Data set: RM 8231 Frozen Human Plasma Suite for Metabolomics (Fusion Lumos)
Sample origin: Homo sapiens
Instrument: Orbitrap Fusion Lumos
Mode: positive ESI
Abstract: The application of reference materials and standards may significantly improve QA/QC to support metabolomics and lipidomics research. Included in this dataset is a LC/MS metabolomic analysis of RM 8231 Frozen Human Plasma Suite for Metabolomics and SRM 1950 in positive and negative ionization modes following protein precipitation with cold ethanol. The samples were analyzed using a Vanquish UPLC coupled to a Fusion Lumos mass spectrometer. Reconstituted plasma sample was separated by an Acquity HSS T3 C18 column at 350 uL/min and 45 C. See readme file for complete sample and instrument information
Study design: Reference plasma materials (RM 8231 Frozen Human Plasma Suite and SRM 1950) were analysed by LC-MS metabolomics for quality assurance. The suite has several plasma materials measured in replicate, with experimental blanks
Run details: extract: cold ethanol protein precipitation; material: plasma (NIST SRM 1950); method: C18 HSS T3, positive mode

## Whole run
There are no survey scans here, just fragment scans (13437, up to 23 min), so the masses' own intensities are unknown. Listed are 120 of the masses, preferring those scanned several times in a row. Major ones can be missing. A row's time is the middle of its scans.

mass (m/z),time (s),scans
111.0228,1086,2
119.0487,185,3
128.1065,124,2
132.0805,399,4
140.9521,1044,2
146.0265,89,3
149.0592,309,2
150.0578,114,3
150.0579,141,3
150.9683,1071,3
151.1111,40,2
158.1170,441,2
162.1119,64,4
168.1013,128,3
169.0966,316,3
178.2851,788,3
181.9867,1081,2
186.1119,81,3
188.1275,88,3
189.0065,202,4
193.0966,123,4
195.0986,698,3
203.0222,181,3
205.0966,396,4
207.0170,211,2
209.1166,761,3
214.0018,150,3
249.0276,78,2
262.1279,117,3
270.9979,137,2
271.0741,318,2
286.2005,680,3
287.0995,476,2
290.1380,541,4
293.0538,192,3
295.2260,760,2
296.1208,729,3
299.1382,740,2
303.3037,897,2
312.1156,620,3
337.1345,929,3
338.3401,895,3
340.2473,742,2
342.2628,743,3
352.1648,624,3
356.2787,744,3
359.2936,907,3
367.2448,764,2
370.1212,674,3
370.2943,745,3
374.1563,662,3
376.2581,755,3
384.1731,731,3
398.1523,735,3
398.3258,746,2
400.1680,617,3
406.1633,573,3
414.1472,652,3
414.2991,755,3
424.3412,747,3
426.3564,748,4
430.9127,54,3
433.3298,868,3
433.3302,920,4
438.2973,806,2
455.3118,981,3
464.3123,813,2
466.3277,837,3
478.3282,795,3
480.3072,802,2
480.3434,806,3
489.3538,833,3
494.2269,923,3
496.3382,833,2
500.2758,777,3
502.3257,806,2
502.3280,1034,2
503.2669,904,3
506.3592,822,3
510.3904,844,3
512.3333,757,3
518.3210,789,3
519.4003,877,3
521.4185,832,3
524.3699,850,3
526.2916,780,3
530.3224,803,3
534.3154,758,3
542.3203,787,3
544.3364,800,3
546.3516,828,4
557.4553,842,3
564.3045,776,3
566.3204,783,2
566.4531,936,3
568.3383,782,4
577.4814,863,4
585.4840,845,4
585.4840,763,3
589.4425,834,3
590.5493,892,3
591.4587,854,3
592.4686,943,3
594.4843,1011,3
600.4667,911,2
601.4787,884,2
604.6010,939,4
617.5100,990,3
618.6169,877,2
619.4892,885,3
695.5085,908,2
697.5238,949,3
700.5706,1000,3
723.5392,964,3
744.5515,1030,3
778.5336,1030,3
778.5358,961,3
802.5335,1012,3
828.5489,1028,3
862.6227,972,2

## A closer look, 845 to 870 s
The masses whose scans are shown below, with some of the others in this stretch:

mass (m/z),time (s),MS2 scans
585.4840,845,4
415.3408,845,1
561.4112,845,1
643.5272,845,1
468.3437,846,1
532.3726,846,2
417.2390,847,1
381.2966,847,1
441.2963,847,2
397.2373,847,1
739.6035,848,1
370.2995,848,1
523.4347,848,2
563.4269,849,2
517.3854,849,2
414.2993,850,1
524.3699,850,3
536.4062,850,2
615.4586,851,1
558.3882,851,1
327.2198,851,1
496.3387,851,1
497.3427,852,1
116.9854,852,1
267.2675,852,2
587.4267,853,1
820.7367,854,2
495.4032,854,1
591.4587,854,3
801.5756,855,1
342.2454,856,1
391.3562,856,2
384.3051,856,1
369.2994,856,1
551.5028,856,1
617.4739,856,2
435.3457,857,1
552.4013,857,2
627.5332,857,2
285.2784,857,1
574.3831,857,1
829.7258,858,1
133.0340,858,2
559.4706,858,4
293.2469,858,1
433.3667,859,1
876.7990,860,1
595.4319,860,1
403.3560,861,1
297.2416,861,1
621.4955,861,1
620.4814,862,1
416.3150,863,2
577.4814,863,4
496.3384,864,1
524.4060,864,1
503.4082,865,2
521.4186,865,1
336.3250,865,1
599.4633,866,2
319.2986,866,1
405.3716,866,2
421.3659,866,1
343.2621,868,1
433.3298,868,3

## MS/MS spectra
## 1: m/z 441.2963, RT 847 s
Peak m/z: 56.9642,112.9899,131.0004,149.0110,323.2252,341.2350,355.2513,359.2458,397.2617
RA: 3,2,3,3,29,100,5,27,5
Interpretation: Ion formula probably C26H42NaO4+. A better scan would help confirm this. Some main peaks are unassigned, so the spectrum may be mixed.

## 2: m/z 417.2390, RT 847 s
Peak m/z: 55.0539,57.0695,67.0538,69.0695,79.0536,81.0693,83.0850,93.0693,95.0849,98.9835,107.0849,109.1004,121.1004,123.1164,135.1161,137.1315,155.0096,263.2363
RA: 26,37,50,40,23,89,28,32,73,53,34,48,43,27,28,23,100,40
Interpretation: Ion formula probably C21H38O6P+.
Candidates for C21H37O6P [M+H]+, with the chance of each:
  CPA(18:2(9Z,12Z)/0:0), CCCCCC=CCC=CCCCCCCCC(=O)OCC1COP(=O)(O)O1 (0.31)
  not listed (0.69)
Annotated peaks:
  55.0539 = C4H7+
  57.0695 = C4H9+
  67.0538 = C5H7+
  69.0695 = C5H9+
  79.0536 = C6H7+
  81.0693 = C6H9+
  83.0850 = C6H11+
  93.0693 = C7H9+
  95.0849 = C7H11+
  98.9835 = H4O4P+
  107.0849 = C8H11+
  109.1004 = C8H13+
  121.1004 = C9H13+
  123.1164 = C9H15+
  135.1161 = C10H15+
  137.1315 = C10H17+
  155.0096 = C3H8O5P+
  263.2363 = C18H31O+

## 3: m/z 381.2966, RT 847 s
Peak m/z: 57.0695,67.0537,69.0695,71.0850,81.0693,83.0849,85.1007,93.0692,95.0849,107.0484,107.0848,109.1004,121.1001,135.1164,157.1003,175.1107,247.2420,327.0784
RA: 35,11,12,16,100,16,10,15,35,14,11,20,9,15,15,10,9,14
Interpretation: Likely the lipid MG 18:0 (C21H42O4, [M+Na]+). Another ion of the same compound would help confirm this.
Annotated peaks:
  57.0695 = C4H9+
  67.0537 = C5H7+
  69.0695 = C5H9+
  71.0850 = C5H11+
  81.0693 = C6H9+
  83.0849 = C6H11+
  85.1007 = C6H13+
  93.0692 = C7H9+
  95.0849 = C7H11+
  107.0484 = C7H7O+
  107.0848 = C8H11+
  109.1004 = C8H13+
  121.1001 = C9H13+
  135.1164 = C10H15+

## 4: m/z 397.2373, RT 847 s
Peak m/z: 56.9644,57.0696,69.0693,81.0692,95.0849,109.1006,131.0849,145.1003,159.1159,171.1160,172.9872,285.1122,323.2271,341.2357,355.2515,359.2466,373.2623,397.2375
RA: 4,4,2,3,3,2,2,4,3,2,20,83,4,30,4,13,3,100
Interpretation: C20H38NaO4S+; most likely C20H38O4S as [M+Na]+. No structure assigned.
Annotated peaks:
  57.0696 = C4H9+
  145.1003 = C11H13+
  172.9872 = C4H6NaO4S+
  285.1122 = C12H22NaO4S+
  397.2375 = C20H38NaO4S+ precursor

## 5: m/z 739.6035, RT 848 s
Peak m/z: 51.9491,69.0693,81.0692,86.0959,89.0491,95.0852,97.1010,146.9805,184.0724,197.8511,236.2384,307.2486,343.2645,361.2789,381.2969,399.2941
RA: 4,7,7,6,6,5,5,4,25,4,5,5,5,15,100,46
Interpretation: Likely the lipid MG 18:0 (C21H42O4, [2M+Na]+). Another ion of the same compound would help confirm this.
Annotated peaks:
  69.0693 = C5H9+
  81.0692 = C6H9+
  95.0852 = C7H11+
  97.1010 = C7H13+
  381.2969 = C23H41O4+

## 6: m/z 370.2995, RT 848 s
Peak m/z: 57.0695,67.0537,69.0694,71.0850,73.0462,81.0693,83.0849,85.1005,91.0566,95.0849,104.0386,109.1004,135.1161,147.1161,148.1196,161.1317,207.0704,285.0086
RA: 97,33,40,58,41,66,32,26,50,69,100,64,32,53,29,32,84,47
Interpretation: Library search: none. No formula scored well. Low-mass fragments fit 161.1317 C12H17+, 147.1161 C11H15+, 135.1161 C10H15+, 109.1004 C8H13+, 95.0849 C7H11+, 85.1005 C6H13+, 83.0849 C6H11+, 81.0693 C6H9+, 71.0850 C5H11+, 69.0694 C5H9+, 67.0537 C5H7+, 57.0695 C4H9+.

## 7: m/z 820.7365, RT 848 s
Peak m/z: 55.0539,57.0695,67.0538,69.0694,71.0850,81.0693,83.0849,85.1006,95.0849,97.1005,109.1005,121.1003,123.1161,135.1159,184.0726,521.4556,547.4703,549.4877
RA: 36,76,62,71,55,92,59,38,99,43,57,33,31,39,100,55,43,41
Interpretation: The ion is best explained as C51H98NO6+.
Annotated peaks:
  55.0539 = C4H7+
  57.0695 = C4H9+
  67.0538 = C5H7+
  69.0694 = C5H9+
  71.0850 = C5H11+
  81.0693 = C6H9+
  83.0849 = C6H11+
  85.1006 = C6H13+
  95.0849 = C7H11+
  97.1005 = C7H13+
  109.1005 = C8H13+
  121.1003 = C9H13+
  123.1161 = C9H15+
  135.1159 = C10H15+
  547.4703 = C35H63O4+

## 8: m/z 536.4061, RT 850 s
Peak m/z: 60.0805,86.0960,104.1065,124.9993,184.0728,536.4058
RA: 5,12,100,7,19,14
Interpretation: Likely the lipid LPC O-20:1 (C28H58NO6P, [M+H]+).
Annotated peaks:
  60.0805 = C3H10N+
  86.0960 = C5H12N+
  104.1065 = C5H14NO+
  124.9993 = C2H6O4P+
  184.0728 = C5H15NO4P+
  536.4058 = C28H59NO6P+ precursor

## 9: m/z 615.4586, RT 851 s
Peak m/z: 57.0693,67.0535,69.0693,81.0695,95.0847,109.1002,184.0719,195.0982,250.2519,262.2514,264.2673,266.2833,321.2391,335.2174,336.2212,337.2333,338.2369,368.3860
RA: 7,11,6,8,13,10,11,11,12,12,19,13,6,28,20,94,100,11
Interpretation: Ion formula probably C36H64NaO6+. A better scan would help confirm this.

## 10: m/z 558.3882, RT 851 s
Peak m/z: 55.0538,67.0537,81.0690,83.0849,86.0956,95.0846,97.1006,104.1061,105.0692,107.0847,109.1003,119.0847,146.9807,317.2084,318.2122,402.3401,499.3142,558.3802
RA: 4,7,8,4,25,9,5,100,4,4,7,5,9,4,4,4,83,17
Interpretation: Elutes with scan 8, and the two masses fit one molecule, C28H58NO6P, as [M+H]+ there and [M+Na]+ here. So this ion is probably C28H58NNaO6P+.
Annotated peaks:
  67.0537 = C5H7+
  81.0690 = C6H9+
  83.0849 = C6H11+
  86.0956 = C5H12N+
  95.0846 = C7H11+
  97.1006 = C7H13+
  104.1061 = C5H14NO+
  105.0692 = C8H9+
  107.0847 = C8H11+
  109.1003 = C8H13+
  119.0847 = C9H11+
  146.9807 = C2H5NaO4P+
  499.3142 = C25H49NaO6P+ loss of C3H9N
  558.3802 = C28H58NNaO6P+ precursor

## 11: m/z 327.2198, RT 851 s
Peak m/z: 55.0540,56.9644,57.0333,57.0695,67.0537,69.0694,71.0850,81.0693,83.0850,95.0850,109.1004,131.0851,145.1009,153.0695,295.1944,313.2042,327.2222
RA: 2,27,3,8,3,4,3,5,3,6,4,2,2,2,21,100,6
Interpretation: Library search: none. No formula scored well. Low-mass fragments fit 95.0850 C7H11+, 57.0695 C4H9+.

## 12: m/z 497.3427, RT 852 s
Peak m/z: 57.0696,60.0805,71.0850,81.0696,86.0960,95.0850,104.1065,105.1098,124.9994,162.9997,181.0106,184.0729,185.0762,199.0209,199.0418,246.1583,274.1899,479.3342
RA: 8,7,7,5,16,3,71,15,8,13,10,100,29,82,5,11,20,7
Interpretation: Composition C24H51NO7P+; not identified further. What was isolated is the M+1 isotope of that ion.

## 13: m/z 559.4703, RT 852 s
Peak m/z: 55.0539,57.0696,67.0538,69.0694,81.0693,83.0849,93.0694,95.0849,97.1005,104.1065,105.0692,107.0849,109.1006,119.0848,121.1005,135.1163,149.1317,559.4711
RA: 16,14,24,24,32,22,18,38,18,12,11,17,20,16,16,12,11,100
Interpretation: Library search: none. No formula scored well. Low-mass fragments fit 149.1317 C11H17+, 135.1163 C10H15+, 121.1005 C9H13+, 119.0848 C9H11+, 109.1006 C8H13+, 107.0849 C8H11+, 105.0692 C8H9+, 104.1065 C5H14NO+, 97.1005 C7H13+, 95.0849 C7H11+, 93.0694 C7H9+, 83.0849 C6H11+, 81.0693 C6H9+, 69.0694 C5H9+, 67.0538 C5H7+, 57.0696 C4H9+, 55.0539 C4H7+. Often a marker: 104.1065 (choline); isomers are possible.

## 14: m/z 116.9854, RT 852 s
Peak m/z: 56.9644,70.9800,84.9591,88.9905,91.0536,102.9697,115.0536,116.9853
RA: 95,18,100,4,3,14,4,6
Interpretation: Reads as inorganic or metal-containing ion.

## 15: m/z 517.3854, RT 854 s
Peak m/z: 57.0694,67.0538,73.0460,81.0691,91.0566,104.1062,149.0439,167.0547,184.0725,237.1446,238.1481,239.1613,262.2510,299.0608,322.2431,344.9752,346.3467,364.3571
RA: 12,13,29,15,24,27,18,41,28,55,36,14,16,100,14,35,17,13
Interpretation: Ion formula probably C30H54NaO5+. Another ion of the same compound would help confirm this. Some main peaks are unassigned, so the spectrum may be mixed.

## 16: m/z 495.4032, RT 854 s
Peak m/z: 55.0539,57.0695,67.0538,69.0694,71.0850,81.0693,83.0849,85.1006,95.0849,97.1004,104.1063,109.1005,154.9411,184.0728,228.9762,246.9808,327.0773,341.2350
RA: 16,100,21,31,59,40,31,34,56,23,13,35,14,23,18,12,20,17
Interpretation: Ion formula probably C30H55O5+.
Annotated peaks:
  55.0539 = C4H7+
  57.0695 = C4H9+
  67.0538 = C5H7+
  69.0694 = C5H9+
  71.0850 = C5H11+
  81.0693 = C6H9+
  83.0849 = C6H11+
  85.1006 = C6H13+
  95.0849 = C7H11+
  97.1004 = C7H13+
  109.1005 = C8H13+

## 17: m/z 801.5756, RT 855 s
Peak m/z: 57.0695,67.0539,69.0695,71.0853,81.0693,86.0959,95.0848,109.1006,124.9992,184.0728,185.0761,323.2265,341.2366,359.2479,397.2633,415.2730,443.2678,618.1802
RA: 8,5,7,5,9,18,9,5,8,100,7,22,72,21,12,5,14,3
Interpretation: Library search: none. No formula scored well. Low-mass fragments fit 95.0848 C7H11+, 86.0959 C5H12N+, 81.0693 C6H9+, 71.0853 C5H11+, 69.0695 C5H9+, 67.0539 C5H7+, 57.0695 C4H9+.

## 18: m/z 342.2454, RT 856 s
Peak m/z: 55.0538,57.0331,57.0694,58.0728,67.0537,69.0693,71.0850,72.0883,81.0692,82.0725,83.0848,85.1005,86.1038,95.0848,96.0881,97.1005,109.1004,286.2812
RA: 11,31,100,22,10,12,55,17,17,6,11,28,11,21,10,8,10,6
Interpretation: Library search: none. Formula candidates: C19H36NO2S+, score 0.69. The first would be C19H35NO2S as [M+H]+. Under C19H36NO2S+: fragments: 109.1004 C8H13+, 97.1005 C7H13+, 95.0848 C7H11+, 85.1005 C6H13+, 83.0848 C6H11+, 81.0692 C6H9+, 71.0850 C5H11+, 69.0693 C5H9+, 67.0537 C5H7+, 57.0694 C4H9+, 57.0331 C3H5O+, 55.0538 C4H7+.

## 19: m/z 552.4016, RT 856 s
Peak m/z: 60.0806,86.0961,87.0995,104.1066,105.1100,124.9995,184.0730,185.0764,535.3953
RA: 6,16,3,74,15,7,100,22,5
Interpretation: Level 3: LPC 20:0 | C28H58NO7P | [M+H]+.
Annotated peaks:
  60.0806 = C3H10N+
  86.0961 = C5H12N+
  104.1066 = C5H14NO+
  124.9995 = C2H6O4P+
  184.0730 = C5H15NO4P+

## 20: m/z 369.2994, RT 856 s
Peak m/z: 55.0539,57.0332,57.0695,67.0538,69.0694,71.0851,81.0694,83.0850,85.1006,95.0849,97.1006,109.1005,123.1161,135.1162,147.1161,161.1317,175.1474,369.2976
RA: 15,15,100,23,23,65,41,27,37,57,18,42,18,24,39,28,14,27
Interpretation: Composition C22H41O4+; not identified further.
Annotated peaks:
  55.0539 = C4H7+
  57.0332 = C3H5O+
  57.0695 = C4H9+
  67.0538 = C5H7+
  69.0694 = C5H9+
  71.0851 = C5H11+
  81.0694 = C6H9+
  83.0850 = C6H11+
  85.1006 = C6H13+
  95.0849 = C7H11+
  97.1006 = C7H13+
  109.1005 = C8H13+
  123.1161 = C9H15+
  135.1162 = C10H15+
  147.1161 = C11H15+
  161.1317 = C12H17+
  175.1474 = C13H19+
  369.2976 = C22H41O4+ precursor

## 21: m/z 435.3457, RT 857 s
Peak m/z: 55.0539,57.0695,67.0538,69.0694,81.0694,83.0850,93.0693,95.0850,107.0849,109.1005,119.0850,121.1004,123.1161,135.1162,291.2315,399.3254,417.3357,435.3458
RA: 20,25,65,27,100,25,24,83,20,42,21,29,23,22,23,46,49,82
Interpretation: Composition C27H47O4+; not identified further.
Annotated peaks:
  55.0539 = C4H7+
  57.0695 = C4H9+
  67.0538 = C5H7+
  69.0694 = C5H9+
  81.0694 = C6H9+
  83.0850 = C6H11+
  93.0693 = C7H9+
  95.0850 = C7H11+
  107.0849 = C8H11+
  109.1005 = C8H13+
  119.0850 = C9H11+
  121.1004 = C9H13+
  123.1161 = C9H15+
  135.1162 = C10H15+
  435.3458 = C27H47O4+ precursor

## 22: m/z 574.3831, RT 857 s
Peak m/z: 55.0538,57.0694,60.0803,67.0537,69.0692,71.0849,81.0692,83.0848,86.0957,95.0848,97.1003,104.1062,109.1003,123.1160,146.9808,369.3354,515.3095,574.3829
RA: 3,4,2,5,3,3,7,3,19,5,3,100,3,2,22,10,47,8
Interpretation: Comes out with scan 19, and the two masses fit one molecule, C28H58NO7P, as [M+H]+ there and [M+Na]+ here. So this ion is probably C28H58NNaO7P+.
Annotated peaks:
  67.0537 = C5H7+
  81.0692 = C6H9+
  86.0957 = C5H12N+
  95.0848 = C7H11+
  104.1062 = C5H14NO+
  146.9808 = C2H5NaO4P+
  574.3829 = C28H58NNaO7P+ precursor

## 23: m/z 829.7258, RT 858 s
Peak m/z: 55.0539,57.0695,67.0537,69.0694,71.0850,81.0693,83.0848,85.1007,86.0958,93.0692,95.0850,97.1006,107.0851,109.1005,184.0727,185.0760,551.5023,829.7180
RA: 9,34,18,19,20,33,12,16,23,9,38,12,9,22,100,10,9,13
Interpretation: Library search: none. No formula scored well. Low-mass fragments fit 109.1005 C8H13+, 107.0851 C8H11+, 97.1006 C7H13+, 95.0850 C7H11+, 93.0692 C7H9+, 86.0958 C5H12N+, 85.1007 C6H13+, 83.0848 C6H11+, 81.0693 C6H9+, 71.0850 C5H11+, 69.0694 C5H9+, 67.0537 C5H7+, 57.0695 C4H9+, 55.0539 C4H7+.

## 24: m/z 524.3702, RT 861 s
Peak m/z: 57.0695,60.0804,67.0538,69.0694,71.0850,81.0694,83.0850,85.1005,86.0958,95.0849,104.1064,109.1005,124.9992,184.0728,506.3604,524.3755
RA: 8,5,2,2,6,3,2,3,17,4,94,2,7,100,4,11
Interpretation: Level 3: LPC 18:0 | C26H54NO7P | [M+H]+.
Annotated peaks:
  57.0695 = C4H9+
  60.0804 = C3H10N+
  71.0850 = C5H11+
  86.0958 = C5H12N+
  95.0849 = C7H11+
  104.1064 = C5H14NO+
  124.9992 = C2H6O4P+
  184.0728 = C5H15NO4P+

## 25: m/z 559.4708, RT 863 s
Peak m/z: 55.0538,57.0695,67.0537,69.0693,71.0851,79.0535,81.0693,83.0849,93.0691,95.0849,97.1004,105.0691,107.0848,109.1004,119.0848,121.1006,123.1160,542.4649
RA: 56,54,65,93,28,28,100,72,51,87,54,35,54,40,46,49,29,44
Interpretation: Formula only (level 4): ion C36H63O4+; adduct uncertain.
Annotated peaks:
  55.0538 = C4H7+
  57.0695 = C4H9+
  67.0537 = C5H7+
  69.0693 = C5H9+
  71.0851 = C5H11+
  79.0535 = C6H7+
  81.0693 = C6H9+
  83.0849 = C6H11+
  93.0691 = C7H9+
  95.0849 = C7H11+
  97.1004 = C7H13+
  105.0691 = C8H9+
  107.0848 = C8H11+
  109.1004 = C8H13+
  119.0848 = C9H11+
  121.1006 = C9H13+
  123.1160 = C9H15+
  542.4649 = C36H62O3+•

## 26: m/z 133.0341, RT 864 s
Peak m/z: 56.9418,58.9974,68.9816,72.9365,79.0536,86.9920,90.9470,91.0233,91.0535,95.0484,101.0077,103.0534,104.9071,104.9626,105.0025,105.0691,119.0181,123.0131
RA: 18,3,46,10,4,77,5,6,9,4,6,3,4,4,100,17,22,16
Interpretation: Likely magnesium adduct ion: MgC3H9O4+.

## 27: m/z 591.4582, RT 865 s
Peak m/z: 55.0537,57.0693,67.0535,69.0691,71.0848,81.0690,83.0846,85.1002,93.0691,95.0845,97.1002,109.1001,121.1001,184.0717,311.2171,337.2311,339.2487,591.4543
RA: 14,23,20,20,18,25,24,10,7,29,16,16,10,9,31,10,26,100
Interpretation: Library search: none. Formula candidates: C34H64NaO6+, score 0.23. Low-mass fragments fit 121.1001 C9H13+, 109.1001 C8H13+, 97.1002 C7H13+, 95.0845 C7H11+, 93.0691 C7H9+, 85.1002 C6H13+, 83.0846 C6H11+, 81.0690 C6H9+, 71.0848 C5H11+, 69.0691 C5H9+, 67.0535 C5H7+, 57.0693 C4H9+, 55.0537 C4H7+.

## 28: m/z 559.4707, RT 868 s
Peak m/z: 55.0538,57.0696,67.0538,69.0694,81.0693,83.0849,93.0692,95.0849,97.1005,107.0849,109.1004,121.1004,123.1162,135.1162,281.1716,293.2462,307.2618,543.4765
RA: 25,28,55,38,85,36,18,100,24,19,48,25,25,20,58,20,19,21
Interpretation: Ion formula probably C36H63O4+.
Annotated peaks:
  55.0538 = C4H7+
  57.0696 = C4H9+
  67.0538 = C5H7+
  69.0694 = C5H9+
  81.0693 = C6H9+
  83.0849 = C6H11+
  93.0692 = C7H9+
  95.0849 = C7H11+
  97.1005 = C7H13+
  107.0849 = C8H11+
  109.1004 = C8H13+
  121.1004 = C9H13+
  123.1162 = C9H15+
  135.1162 = C10H15+
  293.2462 = C19H33O2+
  307.2618 = C20H35O2+

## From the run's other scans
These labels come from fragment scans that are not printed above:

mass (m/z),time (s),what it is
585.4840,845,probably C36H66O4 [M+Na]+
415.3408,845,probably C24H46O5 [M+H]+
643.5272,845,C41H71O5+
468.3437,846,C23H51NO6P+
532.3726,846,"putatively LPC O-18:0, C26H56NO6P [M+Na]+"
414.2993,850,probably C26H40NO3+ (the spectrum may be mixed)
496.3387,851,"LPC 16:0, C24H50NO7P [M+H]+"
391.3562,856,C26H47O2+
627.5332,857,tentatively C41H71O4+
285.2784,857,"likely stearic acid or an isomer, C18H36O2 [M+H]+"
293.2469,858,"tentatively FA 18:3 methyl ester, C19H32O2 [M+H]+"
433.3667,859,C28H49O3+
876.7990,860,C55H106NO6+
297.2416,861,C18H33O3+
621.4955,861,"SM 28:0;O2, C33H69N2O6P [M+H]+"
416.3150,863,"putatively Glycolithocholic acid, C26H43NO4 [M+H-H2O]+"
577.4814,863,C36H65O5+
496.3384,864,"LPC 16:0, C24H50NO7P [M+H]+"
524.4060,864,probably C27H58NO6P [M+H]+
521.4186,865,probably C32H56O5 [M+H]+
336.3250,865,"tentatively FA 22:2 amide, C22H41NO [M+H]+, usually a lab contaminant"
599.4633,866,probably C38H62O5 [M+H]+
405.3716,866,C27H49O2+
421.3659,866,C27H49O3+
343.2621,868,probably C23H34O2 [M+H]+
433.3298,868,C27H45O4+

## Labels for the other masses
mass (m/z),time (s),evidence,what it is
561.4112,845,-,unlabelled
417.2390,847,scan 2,tentatively C21H38O6P+
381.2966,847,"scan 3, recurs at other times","likely MG 18:0, C21H42O4 [M+Na]+ (perhaps background, or a peak's tail)"
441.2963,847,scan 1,tentatively C26H42NaO4+ (the spectrum may be mixed)
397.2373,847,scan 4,probably C20H38O4S [M+Na]+
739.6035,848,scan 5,"likely MG 18:0, C21H42O4 [2M+Na]+"
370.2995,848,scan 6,unlabelled
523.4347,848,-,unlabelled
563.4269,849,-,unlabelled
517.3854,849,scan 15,tentatively C30H54NaO5+ (the spectrum may be mixed)
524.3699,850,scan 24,"LPC 18:0, C26H54NO7P [M+H]+"
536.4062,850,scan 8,"likely LPC O-20:1, C28H58NO6P [M+H]+"
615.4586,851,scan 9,tentatively C36H64NaO6+
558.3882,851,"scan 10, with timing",probably [M+Na]+ of the molecule that gives 536.4062 (likely LPC O-20:1)
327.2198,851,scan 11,unlabelled
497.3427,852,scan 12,perhaps an isotope peak of C24H51NO7P+
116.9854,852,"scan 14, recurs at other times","probably an inorganic or metal-containing ion (perhaps background, or a peak's tail)"
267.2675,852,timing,probably [M+H-H2O]+ of the molecule that gives 285.2784 (likely stearic acid or an isomer)
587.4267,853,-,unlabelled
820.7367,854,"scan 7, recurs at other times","C51H98NO6+ (perhaps background, or a peak's tail)"
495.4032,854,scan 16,tentatively C30H55O5+
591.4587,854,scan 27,unlabelled
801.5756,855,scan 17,unlabelled
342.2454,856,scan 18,unlabelled
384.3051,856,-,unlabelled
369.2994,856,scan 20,C22H41O4+
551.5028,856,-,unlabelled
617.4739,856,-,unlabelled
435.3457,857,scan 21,C27H47O4+
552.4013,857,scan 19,"LPC 20:0, C28H58NO7P [M+H]+"
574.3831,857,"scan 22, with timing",probably [M+Na]+ of the molecule that gives 552.4013 (LPC 20:0)
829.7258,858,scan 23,unlabelled
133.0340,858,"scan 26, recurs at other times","probably a magnesium adduct ion (perhaps background, or a peak's tail)"
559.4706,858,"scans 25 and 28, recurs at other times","C36H63O4+ (perhaps background, or a peak's tail)"
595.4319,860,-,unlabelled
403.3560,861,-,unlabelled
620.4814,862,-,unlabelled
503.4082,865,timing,probably [M+H-H2O]+ of the molecule that gives 521.4186 (C32H56O5)
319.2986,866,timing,"probably [M+H-NH3]+ of the molecule that gives 336.3250 (tentatively FA 22:2 amide), usually a lab contaminant"

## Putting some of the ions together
- At 850 s, 2 masses probably come from one molecule, likely LPC O-20:1 (C28H58NO6P): 536.4062 [M+H]+ and 558.3882 [M+Na]+.
- At 857 s, 2 masses probably come from one molecule, LPC 20:0 (C28H58NO7P): 552.4013 [M+H]+ and 574.3831 [M+Na]+.
- At 857 s, 2 masses probably come from one molecule, likely stearic acid or an isomer (C18H36O2): 285.2784 [M+H]+ and 267.2675 [M+H-H2O]+.
- At 865 s, 2 masses probably come from one molecule, C32H56O5: 521.4186 [M+H]+ and 503.4082 [M+H-H2O]+.
- At 865 s, 2 masses probably come from one molecule, tentatively FA 22:2 amide (C22H41NO), usually a lab contaminant: 336.3250 [M+H]+ and 319.2986 [M+H-NH3]+.